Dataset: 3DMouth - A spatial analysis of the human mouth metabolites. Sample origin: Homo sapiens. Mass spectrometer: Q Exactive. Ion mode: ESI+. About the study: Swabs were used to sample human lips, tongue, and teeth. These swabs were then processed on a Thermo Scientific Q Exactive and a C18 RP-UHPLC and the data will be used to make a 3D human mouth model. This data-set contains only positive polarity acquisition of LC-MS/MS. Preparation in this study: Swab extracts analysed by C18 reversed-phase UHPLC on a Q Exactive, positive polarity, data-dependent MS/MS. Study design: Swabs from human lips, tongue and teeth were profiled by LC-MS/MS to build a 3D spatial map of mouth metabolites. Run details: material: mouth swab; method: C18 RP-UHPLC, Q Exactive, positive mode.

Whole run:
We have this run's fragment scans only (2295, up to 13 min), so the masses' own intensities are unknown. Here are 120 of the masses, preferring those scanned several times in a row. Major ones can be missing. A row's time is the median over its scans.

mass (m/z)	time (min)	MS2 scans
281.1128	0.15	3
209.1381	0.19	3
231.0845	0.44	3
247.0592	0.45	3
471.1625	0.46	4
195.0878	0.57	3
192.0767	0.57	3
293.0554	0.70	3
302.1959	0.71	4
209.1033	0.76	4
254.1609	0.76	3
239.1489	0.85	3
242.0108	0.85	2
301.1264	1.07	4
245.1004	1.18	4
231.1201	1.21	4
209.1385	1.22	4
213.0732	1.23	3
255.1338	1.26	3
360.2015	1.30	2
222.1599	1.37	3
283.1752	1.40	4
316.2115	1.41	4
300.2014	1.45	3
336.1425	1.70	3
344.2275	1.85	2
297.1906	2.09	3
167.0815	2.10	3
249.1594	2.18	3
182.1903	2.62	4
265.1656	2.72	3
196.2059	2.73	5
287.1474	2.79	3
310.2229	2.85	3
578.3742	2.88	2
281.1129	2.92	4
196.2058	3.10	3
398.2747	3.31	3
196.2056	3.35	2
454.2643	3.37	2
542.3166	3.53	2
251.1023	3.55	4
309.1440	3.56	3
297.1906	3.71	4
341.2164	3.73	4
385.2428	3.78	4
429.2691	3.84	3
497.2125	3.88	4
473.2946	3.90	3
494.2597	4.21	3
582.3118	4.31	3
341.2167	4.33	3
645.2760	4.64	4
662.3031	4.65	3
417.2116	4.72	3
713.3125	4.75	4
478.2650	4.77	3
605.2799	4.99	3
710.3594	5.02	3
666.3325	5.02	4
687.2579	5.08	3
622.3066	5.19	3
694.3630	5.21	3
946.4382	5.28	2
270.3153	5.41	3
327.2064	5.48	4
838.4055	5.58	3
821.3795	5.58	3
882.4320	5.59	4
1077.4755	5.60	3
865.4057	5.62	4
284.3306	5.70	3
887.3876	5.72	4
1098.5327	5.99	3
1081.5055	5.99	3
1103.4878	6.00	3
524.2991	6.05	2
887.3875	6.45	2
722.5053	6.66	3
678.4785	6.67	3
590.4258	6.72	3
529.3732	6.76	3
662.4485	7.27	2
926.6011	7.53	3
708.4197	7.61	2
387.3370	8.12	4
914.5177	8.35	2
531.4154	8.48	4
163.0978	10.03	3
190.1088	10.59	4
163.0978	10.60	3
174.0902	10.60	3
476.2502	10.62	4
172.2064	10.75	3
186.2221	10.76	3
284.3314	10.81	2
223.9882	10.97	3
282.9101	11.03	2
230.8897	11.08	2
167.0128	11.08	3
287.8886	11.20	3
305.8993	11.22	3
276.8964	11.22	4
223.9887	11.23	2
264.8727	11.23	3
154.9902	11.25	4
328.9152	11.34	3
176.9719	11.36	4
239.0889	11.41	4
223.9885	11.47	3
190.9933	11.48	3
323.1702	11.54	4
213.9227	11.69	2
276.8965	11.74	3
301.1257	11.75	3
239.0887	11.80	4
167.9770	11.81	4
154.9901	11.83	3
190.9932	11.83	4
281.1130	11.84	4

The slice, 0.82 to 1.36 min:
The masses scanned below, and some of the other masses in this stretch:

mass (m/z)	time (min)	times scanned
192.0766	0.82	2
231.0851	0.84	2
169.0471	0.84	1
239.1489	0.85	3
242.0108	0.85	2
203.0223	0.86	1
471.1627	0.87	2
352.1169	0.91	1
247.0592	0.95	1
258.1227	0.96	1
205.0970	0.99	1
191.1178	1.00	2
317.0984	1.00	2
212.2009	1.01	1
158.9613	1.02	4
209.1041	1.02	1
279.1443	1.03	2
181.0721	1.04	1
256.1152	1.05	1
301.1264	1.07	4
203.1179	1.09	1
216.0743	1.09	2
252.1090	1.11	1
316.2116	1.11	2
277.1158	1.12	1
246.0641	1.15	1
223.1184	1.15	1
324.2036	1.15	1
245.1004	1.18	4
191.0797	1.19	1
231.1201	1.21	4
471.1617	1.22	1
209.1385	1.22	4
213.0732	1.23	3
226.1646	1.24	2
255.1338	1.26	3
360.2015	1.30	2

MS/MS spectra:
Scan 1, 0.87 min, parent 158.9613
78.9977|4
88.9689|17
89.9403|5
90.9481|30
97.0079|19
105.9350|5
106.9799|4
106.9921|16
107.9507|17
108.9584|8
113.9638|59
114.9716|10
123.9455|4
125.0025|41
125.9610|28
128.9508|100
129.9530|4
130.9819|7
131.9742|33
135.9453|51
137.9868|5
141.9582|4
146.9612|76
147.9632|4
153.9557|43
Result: Likely salt cluster ion.

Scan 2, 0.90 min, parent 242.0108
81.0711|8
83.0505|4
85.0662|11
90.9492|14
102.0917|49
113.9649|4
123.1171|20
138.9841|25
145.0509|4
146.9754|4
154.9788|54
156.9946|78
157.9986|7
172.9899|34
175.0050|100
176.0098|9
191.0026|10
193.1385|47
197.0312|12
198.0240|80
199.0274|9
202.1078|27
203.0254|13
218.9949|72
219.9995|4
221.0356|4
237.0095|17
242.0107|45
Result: Reads as iron adduct ion (FeC8H12NO4+).

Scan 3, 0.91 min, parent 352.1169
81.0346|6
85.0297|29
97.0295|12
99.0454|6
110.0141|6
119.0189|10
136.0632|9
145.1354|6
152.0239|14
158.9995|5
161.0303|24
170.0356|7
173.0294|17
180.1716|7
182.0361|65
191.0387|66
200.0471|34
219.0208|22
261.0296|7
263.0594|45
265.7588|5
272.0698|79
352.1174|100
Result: Tentative formulas, best first: C12H22N3O7S+, score 0.11. Low-mass fragments fit 145.1354 C7H17N2O+, 85.0297 C4H5O2+.

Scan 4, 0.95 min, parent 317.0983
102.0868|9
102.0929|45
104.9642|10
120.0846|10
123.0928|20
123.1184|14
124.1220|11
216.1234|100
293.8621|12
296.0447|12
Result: Low-mass fragments fit 123.1184 C9H15+, 123.0928 C7H11N2+.

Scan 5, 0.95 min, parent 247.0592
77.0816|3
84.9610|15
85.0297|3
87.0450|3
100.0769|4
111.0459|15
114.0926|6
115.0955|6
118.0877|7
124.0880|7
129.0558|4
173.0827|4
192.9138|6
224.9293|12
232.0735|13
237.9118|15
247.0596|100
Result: Best ion formula, uncertain: C9H12KN4O2+. This ion alone may not settle the call.

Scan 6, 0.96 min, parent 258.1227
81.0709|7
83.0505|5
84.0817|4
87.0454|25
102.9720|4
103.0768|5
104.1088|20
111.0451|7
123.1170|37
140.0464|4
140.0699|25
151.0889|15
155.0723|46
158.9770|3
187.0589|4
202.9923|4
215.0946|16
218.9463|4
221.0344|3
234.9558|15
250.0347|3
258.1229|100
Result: Ion C12H17N3NaO2+, likely [M+Na]+ of C12H17N3O2; structure open. This ion alone may not settle the call.
Peaks: 258.1229 = C12H17N3NaO2+ precursor; 123.1170 = C9H15+; 111.0451 = C6H7O2+; 104.1088 = C5H14NO+; 103.0768 = C5H11O2+; 87.0454 = C4H7O2+; 84.0817 = C5H10N+; 83.0505 = C5H7O+; 81.0709 = C6H9+

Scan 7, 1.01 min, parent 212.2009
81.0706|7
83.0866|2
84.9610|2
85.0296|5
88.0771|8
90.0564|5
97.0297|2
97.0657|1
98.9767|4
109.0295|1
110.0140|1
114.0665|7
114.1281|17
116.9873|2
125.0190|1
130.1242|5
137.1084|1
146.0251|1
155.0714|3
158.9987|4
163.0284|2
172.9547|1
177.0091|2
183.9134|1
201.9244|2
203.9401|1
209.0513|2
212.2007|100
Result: Ion formula C13H26NO+; adduct and structure open. A better scan would help confirm this.

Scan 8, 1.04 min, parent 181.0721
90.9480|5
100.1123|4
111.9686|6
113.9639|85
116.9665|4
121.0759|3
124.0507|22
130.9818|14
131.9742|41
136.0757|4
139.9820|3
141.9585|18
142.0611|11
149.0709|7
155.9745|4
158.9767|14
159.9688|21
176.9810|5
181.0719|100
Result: Ion formula C7H9N4O2+; adduct and structure open. Some main peaks are unassigned, so the spectrum may be mixed.

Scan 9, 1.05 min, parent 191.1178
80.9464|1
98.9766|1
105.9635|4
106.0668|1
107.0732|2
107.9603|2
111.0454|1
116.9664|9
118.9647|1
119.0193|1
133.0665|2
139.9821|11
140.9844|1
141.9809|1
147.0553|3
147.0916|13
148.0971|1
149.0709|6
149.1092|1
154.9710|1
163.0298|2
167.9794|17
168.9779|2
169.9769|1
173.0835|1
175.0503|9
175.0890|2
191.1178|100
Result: Best ion formula, uncertain: C11H15N2O+. A better scan would help confirm this.

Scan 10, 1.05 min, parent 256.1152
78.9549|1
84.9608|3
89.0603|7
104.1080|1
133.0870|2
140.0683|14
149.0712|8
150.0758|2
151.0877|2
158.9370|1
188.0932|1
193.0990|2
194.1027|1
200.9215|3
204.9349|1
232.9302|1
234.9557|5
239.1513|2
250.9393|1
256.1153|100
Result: Ion formula C10H19NNaO5+; adduct and structure open. A better scan would help confirm this.

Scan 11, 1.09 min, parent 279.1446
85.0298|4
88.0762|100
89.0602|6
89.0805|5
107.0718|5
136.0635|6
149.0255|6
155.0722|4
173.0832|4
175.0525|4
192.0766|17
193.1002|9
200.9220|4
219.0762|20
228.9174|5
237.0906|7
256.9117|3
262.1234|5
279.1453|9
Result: Ion C13H19N4O3+, likely [M+H]+ of C13H18N4O3; structure open.
Peaks: 279.1453 = C13H19N4O3+ precursor; 219.0762 = C11H11N2O3+ (loss of C2H8N2); 192.0766 = C9H10N3O2+ (loss of C4H9NO); 149.0255 = C8H5O3+; 107.0718 = C4H11O3+; 88.0762 = C4H10NO+

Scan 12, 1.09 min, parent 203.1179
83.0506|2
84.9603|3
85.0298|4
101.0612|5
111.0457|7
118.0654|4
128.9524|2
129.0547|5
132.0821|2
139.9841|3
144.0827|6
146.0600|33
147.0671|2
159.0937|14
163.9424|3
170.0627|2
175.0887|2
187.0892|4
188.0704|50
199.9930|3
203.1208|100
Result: Ion formula C12H15N2O+; adduct and structure open. A better scan would help confirm this.

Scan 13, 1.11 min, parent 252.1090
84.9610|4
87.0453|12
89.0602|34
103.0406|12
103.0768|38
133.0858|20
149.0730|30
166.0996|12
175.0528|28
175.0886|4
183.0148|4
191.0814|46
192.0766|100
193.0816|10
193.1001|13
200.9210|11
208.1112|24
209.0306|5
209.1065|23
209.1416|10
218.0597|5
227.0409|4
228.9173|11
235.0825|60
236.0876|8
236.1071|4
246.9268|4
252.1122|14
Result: Ion C10H14N5O3+, likely [M+H]+ of C10H13N5O3; structure open.
Peaks: 252.1122 = C10H14N5O3+ precursor; 235.0825 = C10H11N4O3+ (loss of NH3); 192.0766 = C9H10N3O2+ (loss of CH4N2O); 166.0996 = C8H12N3O+ (loss of C2H2N2O2); 149.0730 = C8H9N2O+; 103.0768 = C5H11O2+; 103.0406 = C4H7O3+; 89.0602 = C4H9O2+; 87.0453 = C4H7O2+

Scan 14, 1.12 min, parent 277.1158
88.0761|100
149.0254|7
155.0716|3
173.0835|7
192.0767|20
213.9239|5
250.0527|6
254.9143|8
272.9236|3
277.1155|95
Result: Tentative formulas, best first: C14H17N2O4+, score 0.09. Low-mass fragments fit 88.0761 C4H10NO+.

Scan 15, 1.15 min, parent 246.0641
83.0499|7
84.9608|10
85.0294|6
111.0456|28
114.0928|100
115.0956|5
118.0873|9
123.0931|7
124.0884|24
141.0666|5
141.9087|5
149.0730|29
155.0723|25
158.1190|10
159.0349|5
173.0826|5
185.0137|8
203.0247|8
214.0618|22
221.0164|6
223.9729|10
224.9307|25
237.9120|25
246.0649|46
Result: Low-mass fragments fit 123.0931 C7H11N2+, 118.0873 C5H12NO2+, 85.0294 C4H5O2+.

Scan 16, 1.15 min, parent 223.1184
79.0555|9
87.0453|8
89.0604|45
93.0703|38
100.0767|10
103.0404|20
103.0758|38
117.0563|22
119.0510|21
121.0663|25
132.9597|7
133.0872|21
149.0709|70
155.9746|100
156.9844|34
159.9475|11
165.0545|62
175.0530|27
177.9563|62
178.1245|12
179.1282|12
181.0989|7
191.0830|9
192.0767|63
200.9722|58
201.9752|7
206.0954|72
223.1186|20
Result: Ion formula C9H19O6+; adduct and structure open. A better scan would help confirm this. Some main peaks are unassigned, so the spectrum may be mixed.

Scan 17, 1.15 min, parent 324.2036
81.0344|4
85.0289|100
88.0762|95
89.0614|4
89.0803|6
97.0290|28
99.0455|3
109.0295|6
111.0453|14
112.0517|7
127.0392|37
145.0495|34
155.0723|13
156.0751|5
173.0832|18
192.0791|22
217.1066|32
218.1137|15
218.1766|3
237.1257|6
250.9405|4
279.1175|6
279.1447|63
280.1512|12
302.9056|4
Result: Tentative formulas, best first: C14H30NO7+, score 0.30. Mass differences fit C2H7N to 279.1447. Low-mass fragments fit 88.0762 C4H10NO+.

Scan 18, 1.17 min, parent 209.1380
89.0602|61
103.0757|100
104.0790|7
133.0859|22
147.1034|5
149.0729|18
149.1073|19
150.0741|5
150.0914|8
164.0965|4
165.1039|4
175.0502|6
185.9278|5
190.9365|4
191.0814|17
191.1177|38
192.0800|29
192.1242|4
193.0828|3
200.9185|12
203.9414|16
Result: Likely COCCOCCOCCOCCO (C9H20O5, [M+H]+).
Possible structures for C9H20O5 [M+H]+ (probability): COCCOCCOCCOCCO (74%); other (26%)
Peaks: 147.1034 = C7H15O3+ (loss of C2H6O2); 103.0757 = C5H11O2+; 89.0602 = C4H9O2+

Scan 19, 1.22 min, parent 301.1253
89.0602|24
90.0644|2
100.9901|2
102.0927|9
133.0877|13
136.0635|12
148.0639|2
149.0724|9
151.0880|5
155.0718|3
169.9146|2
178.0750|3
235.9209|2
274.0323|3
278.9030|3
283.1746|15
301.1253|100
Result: Elutes with scan 11, and the two masses fit one molecule, C13H18N4O3, as [M+H]+ there and [M+Na]+ here. So this ion is probably C13H18N4NaO3+.
Peaks: 301.1253 = C13H18N4NaO3+ precursor; 151.0880 = C8H11N2O+; 149.0724 = C8H9N2O+; 102.0927 = C5H12NO+

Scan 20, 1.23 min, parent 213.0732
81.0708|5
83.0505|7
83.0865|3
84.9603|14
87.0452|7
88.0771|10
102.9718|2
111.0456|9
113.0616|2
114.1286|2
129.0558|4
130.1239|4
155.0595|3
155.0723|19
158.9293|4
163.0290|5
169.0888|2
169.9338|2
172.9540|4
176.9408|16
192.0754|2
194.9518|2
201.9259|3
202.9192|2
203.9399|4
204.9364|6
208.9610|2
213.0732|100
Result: Best ion formula, uncertain: C8H14NaO5+. A better scan would help confirm this.

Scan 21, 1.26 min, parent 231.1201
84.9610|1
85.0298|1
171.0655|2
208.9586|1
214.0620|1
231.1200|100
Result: Comes out with scan 18, and the two masses fit one molecule, C9H20O5, as [M+H]+ there and [M+Na]+ here. That would make the ion C9H20NaO5+.

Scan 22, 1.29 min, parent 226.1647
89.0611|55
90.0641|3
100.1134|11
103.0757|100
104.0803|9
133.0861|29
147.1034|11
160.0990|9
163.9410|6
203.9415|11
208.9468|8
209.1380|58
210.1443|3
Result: Appears at about the same time as scan 18, and together they fit one molecule, C9H20O5, as [M+H]+ there and [M+NH4]+ here. Likely COCCOCCOCCOCCO (C9H20O5, [M+NH4]+). Likely class: Organooxygen compounds.
Possible structures for C9H20O5 [M+NH4]+ (probability): COCCOCCOCCOCCO (81%); other (19%)
Peaks: 209.1380 = C9H21O5+ (loss of NH3); 160.0990 = C7H14NO3+; 147.1034 = C7H15O3+; 103.0757 = C5H11O2+; 89.0611 = C4H9O2+

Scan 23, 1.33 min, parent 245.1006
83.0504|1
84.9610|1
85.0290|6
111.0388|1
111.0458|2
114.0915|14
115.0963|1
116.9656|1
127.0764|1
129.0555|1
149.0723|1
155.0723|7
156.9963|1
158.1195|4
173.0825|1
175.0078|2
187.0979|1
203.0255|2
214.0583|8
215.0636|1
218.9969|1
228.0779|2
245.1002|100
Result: Best ion formula, uncertain: C10H14N4NaO2+. A better scan would help confirm this.
Peaks: 245.1002 = C10H14N4NaO2+ precursor; 214.0583 = C9H9N3NaO2+ (loss of CH5N); 149.0723 = C8H9N2O+ (loss of C2H5N2NaO); 127.0764 = C7H11O2+; 114.0915 = C6H12NO+; 111.0458 = C6H7O2+; 85.0290 = C4H5O2+; 83.0504 = C5H7O+

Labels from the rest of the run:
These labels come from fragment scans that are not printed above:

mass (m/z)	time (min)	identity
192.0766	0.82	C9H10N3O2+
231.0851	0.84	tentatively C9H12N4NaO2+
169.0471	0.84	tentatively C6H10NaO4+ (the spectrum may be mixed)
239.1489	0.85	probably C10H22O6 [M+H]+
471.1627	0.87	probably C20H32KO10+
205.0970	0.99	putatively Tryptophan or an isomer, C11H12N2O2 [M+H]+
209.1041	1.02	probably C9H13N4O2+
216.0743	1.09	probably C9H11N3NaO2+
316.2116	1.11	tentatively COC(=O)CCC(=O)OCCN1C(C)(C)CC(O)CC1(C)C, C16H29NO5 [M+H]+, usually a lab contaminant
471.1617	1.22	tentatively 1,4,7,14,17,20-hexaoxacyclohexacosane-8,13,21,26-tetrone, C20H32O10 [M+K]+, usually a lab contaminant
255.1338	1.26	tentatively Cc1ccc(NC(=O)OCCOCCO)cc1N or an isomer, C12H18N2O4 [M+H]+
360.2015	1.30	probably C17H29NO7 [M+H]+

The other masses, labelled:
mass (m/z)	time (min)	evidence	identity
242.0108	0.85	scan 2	probably an iron adduct ion
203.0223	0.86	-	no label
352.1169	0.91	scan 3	no label
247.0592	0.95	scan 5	tentatively C9H12KN4O2+
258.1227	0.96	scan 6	probably C12H17N3O2 [M+Na]+
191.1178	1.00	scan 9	tentatively C11H15N2O+
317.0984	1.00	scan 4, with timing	probably [M+K]+ of the molecule that gives 279.1443 (C13H18N4O3)
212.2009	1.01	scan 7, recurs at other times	probably C13H26NO+ (perhaps background, or a peak's tail)
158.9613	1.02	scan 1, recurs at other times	probably a salt cluster ion (perhaps background, or a peak's tail)
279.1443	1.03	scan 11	probably C13H18N4O3 [M+H]+
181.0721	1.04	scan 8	probably C7H9N4O2+ (the spectrum may be mixed)
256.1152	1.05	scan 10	probably C10H19NNaO5+
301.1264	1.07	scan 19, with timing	probably [M+Na]+ of the molecule that gives 279.1443 (C13H18N4O3)
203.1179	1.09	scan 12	probably C12H15N2O+
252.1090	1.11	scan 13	probably C10H13N5O3 [M+H]+
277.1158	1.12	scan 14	no label
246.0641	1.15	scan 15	no label
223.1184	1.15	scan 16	probably C9H19O6+ (the spectrum may be mixed)
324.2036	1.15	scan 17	no label
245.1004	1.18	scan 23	tentatively C10H14N4NaO2+
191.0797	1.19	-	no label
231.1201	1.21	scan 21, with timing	probably [M+Na]+ of the molecule that gives 209.1385 (likely COCCOCCOCCOCCO), usually a lab contaminant
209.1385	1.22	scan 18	likely COCCOCCOCCOCCO, C9H20O5 [M+H]+, usually a lab contaminant
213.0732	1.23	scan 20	tentatively C8H14NaO5+
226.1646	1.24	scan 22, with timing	probably [M+NH4]+ of the molecule that gives 209.1385 (likely COCCOCCOCCOCCO), usually a lab contaminant

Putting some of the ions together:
- At 1.03 min, 3 masses probably come from one molecule, C13H18N4O3: 279.1443 [M+H]+, 301.1264 [M+Na]+ and 317.0984 [M+K]+.
- At 1.22 min, 3 masses probably come from one molecule, likely COCCOCCOCCOCCO (C9H20O5), usually a lab contaminant: 209.1385 [M+H]+, 231.1201 [M+Na]+ and 226.1646 [M+NH4]+.